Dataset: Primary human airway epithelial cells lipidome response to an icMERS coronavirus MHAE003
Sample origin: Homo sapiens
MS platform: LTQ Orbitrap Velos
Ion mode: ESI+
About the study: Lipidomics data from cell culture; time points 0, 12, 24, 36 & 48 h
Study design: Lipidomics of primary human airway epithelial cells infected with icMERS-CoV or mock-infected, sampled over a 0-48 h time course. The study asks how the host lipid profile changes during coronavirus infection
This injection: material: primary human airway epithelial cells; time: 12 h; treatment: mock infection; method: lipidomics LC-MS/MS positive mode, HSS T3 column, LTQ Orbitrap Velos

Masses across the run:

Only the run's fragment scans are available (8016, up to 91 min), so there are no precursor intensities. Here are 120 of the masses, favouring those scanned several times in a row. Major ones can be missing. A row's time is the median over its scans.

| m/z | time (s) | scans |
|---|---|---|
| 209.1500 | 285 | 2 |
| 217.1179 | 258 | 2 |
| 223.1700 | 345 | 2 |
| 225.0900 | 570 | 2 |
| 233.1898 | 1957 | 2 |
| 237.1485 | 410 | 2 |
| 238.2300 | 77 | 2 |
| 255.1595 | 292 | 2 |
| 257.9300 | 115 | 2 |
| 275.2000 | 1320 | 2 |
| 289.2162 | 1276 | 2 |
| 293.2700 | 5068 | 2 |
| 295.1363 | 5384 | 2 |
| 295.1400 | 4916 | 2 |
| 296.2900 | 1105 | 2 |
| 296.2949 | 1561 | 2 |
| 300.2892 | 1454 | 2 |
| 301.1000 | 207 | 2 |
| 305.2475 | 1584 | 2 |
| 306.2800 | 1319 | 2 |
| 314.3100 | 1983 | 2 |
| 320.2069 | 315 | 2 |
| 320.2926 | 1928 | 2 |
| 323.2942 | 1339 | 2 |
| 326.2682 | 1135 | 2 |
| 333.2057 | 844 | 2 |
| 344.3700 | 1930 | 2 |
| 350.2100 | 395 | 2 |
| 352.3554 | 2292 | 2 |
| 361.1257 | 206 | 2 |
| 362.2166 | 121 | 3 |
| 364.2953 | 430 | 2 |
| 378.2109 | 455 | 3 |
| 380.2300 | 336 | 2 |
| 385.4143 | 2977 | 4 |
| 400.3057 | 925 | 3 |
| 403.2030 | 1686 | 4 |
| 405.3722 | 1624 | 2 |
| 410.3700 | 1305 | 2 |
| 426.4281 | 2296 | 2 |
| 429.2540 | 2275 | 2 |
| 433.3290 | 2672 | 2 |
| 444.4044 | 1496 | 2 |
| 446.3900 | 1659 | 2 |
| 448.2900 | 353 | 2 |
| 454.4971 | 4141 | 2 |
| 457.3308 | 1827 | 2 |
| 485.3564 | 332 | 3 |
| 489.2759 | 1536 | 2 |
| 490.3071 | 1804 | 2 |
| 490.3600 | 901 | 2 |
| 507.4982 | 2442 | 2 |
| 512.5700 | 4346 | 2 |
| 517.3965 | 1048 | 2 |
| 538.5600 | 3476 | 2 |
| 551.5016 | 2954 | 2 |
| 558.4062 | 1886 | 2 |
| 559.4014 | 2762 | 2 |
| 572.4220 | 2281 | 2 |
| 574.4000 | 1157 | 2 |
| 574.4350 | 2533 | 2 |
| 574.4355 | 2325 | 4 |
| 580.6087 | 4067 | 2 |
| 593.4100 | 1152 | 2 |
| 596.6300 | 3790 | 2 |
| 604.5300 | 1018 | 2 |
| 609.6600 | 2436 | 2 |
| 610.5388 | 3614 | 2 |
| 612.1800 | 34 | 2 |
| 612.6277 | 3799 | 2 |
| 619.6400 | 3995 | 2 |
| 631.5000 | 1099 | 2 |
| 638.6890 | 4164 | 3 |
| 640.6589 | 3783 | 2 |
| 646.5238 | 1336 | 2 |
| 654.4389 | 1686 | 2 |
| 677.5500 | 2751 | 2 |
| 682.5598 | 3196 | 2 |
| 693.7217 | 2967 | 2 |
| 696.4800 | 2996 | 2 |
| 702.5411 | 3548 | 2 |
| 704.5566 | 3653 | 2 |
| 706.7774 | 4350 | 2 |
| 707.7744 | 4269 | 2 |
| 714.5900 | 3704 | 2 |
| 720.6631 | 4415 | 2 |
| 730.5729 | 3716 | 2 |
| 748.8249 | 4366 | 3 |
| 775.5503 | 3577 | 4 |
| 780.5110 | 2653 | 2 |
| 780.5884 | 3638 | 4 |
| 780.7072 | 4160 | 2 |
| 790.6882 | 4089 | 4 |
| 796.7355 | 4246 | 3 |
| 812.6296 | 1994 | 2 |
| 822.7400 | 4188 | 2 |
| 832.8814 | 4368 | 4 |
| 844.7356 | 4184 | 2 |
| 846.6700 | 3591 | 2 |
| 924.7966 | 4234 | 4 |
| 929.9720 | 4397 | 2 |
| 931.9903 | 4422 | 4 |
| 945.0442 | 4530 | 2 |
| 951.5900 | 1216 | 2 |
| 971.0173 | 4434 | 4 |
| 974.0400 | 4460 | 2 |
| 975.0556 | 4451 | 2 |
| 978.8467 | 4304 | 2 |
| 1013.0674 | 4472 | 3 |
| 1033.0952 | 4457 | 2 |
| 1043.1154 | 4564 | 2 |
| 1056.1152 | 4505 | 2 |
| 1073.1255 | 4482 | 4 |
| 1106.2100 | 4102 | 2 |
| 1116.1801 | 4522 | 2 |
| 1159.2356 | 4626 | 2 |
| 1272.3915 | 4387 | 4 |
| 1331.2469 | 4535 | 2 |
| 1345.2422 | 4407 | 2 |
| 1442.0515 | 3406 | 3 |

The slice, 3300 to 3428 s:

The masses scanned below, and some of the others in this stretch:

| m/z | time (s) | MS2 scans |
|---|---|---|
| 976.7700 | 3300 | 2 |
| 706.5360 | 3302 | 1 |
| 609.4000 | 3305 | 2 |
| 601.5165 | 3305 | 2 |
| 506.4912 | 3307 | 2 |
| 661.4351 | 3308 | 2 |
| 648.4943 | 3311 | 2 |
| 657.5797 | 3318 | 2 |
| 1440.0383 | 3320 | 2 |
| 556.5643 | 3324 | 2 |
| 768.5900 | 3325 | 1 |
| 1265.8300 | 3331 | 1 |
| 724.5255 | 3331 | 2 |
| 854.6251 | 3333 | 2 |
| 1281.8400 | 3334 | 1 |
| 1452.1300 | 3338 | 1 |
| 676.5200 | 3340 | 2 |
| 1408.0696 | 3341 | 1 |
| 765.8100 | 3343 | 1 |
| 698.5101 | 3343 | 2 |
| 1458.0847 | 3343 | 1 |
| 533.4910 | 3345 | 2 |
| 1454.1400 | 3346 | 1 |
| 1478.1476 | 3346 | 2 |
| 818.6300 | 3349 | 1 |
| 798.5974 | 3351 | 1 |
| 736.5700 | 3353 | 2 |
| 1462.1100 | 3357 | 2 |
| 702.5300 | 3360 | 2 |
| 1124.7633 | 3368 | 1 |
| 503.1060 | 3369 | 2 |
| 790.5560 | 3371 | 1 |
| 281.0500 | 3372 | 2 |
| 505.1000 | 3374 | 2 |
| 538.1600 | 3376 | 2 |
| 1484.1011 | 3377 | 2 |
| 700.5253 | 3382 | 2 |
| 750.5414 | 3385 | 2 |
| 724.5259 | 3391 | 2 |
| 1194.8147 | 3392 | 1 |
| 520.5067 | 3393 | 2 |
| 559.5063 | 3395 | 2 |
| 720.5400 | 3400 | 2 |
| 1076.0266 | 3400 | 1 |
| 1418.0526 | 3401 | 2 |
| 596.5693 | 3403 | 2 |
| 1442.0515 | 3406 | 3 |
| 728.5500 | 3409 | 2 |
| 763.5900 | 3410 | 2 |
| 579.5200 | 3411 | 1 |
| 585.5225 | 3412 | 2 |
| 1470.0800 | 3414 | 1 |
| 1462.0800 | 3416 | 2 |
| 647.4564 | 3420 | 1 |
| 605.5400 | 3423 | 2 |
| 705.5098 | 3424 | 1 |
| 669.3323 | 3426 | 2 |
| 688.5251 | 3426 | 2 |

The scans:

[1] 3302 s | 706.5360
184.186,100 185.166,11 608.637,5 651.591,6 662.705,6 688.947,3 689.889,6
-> Ion formula probably C38H77NO8P+. Much of the strong signal is not assigned to this ion.

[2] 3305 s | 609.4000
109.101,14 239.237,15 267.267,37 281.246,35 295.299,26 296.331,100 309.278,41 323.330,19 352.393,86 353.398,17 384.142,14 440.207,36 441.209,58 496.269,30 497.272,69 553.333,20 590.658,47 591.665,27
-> Low-mass fragments fit 109.101 C8H13+.

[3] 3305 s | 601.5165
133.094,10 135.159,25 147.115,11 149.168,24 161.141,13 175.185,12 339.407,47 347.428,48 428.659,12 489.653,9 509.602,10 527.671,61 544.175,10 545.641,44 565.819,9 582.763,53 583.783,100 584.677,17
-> Ion formula probably C39H69O4+.

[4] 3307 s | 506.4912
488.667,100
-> Ion formula C33H64NO2+; adduct and structure open. This scan alone may not settle the call. Much of the strong signal is not assigned to this ion.

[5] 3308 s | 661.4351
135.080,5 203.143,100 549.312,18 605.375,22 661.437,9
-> Ion formula probably C42H62O4P+. Estimated probability 0.66.
Chance of each structure for C42H61O4P [M+H]+:
- Cc1cc(CCCOp2oc3c(C(C)(C)C)cc(C(C)(C)C)cc3c3cc(C(C)(C)C)cc(C(C)(C)C)c3o2)cc(C(C)(C)C)c1O (0.43)
- none of these (0.57)
Assigned peaks:
- 135.080: C9H11O+
- 203.143: C14H19O+
- 549.312: C34H46O4P+ (C8H16 lost)
- 605.375: C38H54O4P+ (C4H8 lost)
- 661.437: C42H62O4P+ precursor

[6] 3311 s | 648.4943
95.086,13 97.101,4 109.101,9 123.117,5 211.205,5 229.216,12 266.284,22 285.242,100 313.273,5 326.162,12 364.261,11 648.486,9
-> Tentatively the lipid PE O-30:1 (C35H70NO7P, [M+H]+). Estimated probability 0.61.
Assigned peaks:
- 95.086: C7H11+
- 109.101: C8H13+
- 123.117: C9H15+
- 211.205: C14H27O+
- 229.216: C14H29O2+
- 266.284: C18H36N+
- 285.242: C17H33O3+
- 313.273: C19H37O3+
- 326.162: C17H27O4P+•
- 364.261: C18H39NO4P+

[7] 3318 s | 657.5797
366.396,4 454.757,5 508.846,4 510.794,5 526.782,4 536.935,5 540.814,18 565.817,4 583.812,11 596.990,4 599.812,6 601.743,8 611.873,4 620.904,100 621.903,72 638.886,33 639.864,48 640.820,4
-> Ion formula probably C43H77O4+. This scan alone may not settle the call. Much of the strong signal is not assigned to this ion.

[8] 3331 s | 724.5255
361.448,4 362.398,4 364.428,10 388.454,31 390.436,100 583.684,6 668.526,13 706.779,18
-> Ion formula probably C41H75NO7P+. Much of the strong signal is not assigned to this ion.

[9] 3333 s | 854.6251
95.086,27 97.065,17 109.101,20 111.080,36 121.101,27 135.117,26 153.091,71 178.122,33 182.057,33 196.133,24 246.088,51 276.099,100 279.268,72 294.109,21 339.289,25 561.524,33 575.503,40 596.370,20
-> Low-mass fragments fit 135.117 C10H15+, 121.101 C9H13+, 109.101 C8H13+, 95.086 C7H11+.

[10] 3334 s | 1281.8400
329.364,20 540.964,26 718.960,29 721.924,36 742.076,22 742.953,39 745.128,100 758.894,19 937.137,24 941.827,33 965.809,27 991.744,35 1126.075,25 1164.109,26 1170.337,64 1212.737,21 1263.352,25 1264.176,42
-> Ion formula probably C70H121O20+. Much of the strong signal is not assigned to this ion.

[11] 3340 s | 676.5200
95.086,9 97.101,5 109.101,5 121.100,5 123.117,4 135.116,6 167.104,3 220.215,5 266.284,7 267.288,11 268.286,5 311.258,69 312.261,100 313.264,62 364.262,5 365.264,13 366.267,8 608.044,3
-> Low-mass fragments fit 135.116 C10H15+, 109.101 C8H13+, 95.086 C7H11+.

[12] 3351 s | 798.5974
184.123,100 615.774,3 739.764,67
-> Ion formula probably C45H85NO8P+. This scan alone may not settle the call. Estimated probability 0.72.
Assigned peaks:
- 184.123: C14H16+•

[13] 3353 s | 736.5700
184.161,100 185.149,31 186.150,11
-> Ion formula probably C43H78NO8+. This scan alone may not settle the call. Much of the strong signal is not assigned to this ion.

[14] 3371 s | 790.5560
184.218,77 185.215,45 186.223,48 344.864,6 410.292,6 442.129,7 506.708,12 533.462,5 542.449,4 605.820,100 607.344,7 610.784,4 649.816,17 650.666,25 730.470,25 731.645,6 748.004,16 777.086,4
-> Ion formula probably C42H81NO10P+. This scan alone may not settle the call.

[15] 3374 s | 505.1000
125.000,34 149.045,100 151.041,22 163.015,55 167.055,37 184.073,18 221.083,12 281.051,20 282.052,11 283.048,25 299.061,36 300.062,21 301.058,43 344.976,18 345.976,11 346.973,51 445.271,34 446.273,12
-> Unassigned.

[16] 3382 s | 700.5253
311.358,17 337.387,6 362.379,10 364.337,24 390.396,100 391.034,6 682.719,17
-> Ion formula probably C39H75NO7P+. This scan alone may not settle the call.

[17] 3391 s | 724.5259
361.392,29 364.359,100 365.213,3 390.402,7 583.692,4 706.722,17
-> Likely the lipid PE 36:3 (C41H76NO8P, [M+H-H2O]+). Estimated probability 0.70.
Assigned peaks:
- 364.359: C24H46NO+

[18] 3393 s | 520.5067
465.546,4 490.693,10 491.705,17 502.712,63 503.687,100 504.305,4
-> Ion formula C34H66NO2+; adduct and structure open. This scan alone may not settle the call. Much of the strong signal is not assigned to this ion.

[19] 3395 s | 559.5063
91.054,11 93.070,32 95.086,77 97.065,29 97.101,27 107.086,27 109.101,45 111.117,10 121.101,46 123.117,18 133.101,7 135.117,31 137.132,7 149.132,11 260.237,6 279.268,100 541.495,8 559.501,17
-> Ion formula probably C37H67O3+.
Assigned peaks:
- 91.054: C7H7+
- 93.070: C7H9+
- 95.086: C7H11+
- 97.065: C6H9O+
- 97.101: C7H13+
- 107.086: C8H11+
- 109.101: C8H13+
- 111.117: C8H15+
- 121.101: C9H13+
- 123.117: C9H15+
- 133.101: C10H13+
- 135.117: C10H15+
- 137.132: C10H17+
- 149.132: C11H17+
- 279.268: C19H35O+
- 541.495: C37H65O2+ (H2O lost)

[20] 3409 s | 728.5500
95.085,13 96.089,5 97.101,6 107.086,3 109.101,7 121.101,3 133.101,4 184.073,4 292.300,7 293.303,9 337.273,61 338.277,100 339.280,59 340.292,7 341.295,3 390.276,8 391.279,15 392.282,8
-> Low-mass fragments fit 109.101 C8H13+, 97.101 C7H13+, 95.085 C7H11+.

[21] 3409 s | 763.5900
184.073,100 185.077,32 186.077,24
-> Ion formula probably C41H84N2O8P+. Estimated probability 0.68.
Assigned peaks:
- 184.073: C5H15NO4P+

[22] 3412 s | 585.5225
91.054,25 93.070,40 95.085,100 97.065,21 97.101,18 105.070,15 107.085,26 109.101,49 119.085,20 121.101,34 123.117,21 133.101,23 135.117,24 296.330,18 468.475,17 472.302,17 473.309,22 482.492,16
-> Ion formula probably C39H69O3+.
Assigned peaks:
- 91.054: C7H7+
- 93.070: C7H9+
- 95.085: C7H11+
- 97.065: C6H9O+
- 97.101: C7H13+
- 105.070: C8H9+
- 107.085: C8H11+
- 109.101: C8H13+
- 119.085: C9H11+
- 121.101: C9H13+
- 123.117: C9H15+
- 133.101: C10H13+
- 135.117: C10H15+

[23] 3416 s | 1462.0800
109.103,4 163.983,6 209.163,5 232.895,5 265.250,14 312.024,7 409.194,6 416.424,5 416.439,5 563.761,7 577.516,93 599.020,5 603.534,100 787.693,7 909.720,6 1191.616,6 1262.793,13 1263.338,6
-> Ion formula probably C78H156N2NaO16P2+. Another ion of the same compound would help confirm this. Much of the strong signal is not assigned to this ion.

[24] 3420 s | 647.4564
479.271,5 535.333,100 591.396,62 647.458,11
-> [M+H]+ of C42H63O3P, probably Irgafos 168, CC(C)(C)c1ccc(OP(Oc2ccc(C(C)(C)C)cc2C(C)(C)C)Oc2ccc(C(C)(C)C)cc2C(C)(C)C)c(C(C)(C)C)c1. Estimated probability 0.83. Class: Benzene and substituted derivatives.
Chance of each structure for C42H63O3P [M+H]+:
- Irgafos 168, CC(C)(C)c1ccc(OP(Oc2ccc(C(C)(C)C)cc2C(C)(C)C)Oc2ccc(C(C)(C)C)cc2C(C)(C)C)c(C(C)(C)C)c1 (0.83)
- none of these (0.17)
Assigned peaks:
- 479.271: C30H40O3P+ (C12H24 lost)
- 535.333: C34H48O3P+ (C8H16 lost)
- 591.396: C38H56O3P+ (C4H8 lost)
- 647.458: C42H64O3P+ precursor

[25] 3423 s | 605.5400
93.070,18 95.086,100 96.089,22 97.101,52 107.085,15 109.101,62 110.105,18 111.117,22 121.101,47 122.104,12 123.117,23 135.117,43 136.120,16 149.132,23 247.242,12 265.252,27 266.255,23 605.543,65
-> Low-mass fragments fit 149.132 C11H17+, 135.117 C10H15+, 123.117 C9H15+, 121.101 C9H13+, 111.117 C8H15+, 109.101 C8H13+, 107.085 C8H11+, 97.101 C7H13+, 95.086 C7H11+, 93.070 C7H9+. Ranked ion formulas (unconfirmed): C39H74O2P+ 0.52; C41H69N2O+ 0.48. If right, neutral C39H73O2P, [M+H]+.

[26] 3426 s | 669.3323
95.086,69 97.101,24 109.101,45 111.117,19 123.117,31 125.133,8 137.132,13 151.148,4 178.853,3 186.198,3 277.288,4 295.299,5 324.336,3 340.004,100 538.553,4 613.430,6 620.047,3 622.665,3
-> Low-mass fragments fit 137.132 C10H17+, 125.133 C9H17+, 123.117 C9H15+, 111.117 C8H15+, 109.101 C8H13+, 97.101 C7H13+, 95.086 C7H11+.

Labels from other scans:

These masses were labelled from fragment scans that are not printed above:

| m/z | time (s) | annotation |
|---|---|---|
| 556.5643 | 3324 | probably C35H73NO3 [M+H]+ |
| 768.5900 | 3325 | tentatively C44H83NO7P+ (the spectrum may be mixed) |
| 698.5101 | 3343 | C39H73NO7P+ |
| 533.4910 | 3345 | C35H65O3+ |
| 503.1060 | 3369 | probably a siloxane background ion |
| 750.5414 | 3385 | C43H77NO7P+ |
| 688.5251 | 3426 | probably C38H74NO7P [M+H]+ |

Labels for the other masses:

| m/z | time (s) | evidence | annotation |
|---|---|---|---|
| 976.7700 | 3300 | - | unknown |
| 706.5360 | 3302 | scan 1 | tentatively C38H77NO8P+ (the spectrum may be mixed) |
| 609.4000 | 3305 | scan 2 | unknown |
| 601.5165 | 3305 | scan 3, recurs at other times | tentatively C39H69O4+ (perhaps background, or a peak's tail) |
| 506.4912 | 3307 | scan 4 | probably C33H64NO2+ (the spectrum may be mixed) |
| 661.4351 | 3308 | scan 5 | tentatively C42H62O4P+ |
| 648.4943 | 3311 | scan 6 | tentatively PE O-30:1, C35H70NO7P [M+H]+ |
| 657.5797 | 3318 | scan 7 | tentatively C43H77O4+ (the spectrum may be mixed) |
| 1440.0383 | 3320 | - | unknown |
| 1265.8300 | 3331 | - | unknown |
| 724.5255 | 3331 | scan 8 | tentatively C41H75NO7P+ (the spectrum may be mixed) |
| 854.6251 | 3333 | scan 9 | unknown |
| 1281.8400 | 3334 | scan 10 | tentatively C70H121O20+ (the spectrum may be mixed) |
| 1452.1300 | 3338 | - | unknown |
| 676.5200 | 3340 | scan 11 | unknown |
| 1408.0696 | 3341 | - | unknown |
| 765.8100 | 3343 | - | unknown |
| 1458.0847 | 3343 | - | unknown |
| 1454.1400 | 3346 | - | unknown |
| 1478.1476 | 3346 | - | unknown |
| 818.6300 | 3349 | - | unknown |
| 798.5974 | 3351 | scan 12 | tentatively C45H85NO8P+ |
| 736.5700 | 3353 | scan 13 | tentatively C43H78NO8+ (the spectrum may be mixed) |
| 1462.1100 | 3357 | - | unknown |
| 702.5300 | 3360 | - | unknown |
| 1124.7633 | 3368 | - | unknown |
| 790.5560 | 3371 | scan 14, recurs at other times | tentatively C42H81NO10P+ (perhaps background, or a peak's tail) |
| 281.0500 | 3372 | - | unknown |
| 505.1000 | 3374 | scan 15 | unknown |
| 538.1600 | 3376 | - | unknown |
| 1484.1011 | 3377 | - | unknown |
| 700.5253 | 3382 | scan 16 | tentatively C39H75NO7P+ |
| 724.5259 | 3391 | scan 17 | likely PE 36:3, C41H76NO8P [M+H-H2O]+ |
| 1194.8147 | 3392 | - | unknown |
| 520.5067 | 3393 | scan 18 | probably C34H66NO2+ (the spectrum may be mixed) |
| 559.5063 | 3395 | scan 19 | tentatively C37H67O3+ |
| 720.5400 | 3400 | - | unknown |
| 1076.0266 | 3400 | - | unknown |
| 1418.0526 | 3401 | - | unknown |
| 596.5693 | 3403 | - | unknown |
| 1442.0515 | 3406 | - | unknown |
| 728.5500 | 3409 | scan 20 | unknown |
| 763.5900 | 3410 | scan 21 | tentatively C41H84N2O8P+ |
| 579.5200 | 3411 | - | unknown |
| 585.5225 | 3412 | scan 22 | tentatively C39H69O3+ |
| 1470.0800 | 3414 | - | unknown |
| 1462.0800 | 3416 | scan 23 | tentatively C78H156N2NaO16P2+ (the spectrum may be mixed) |
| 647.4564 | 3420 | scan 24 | likely Irgafos 168, C42H63O3P [M+H]+, usually a lab contaminant |
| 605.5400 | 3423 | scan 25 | unknown |
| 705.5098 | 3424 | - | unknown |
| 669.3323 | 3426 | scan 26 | unknown |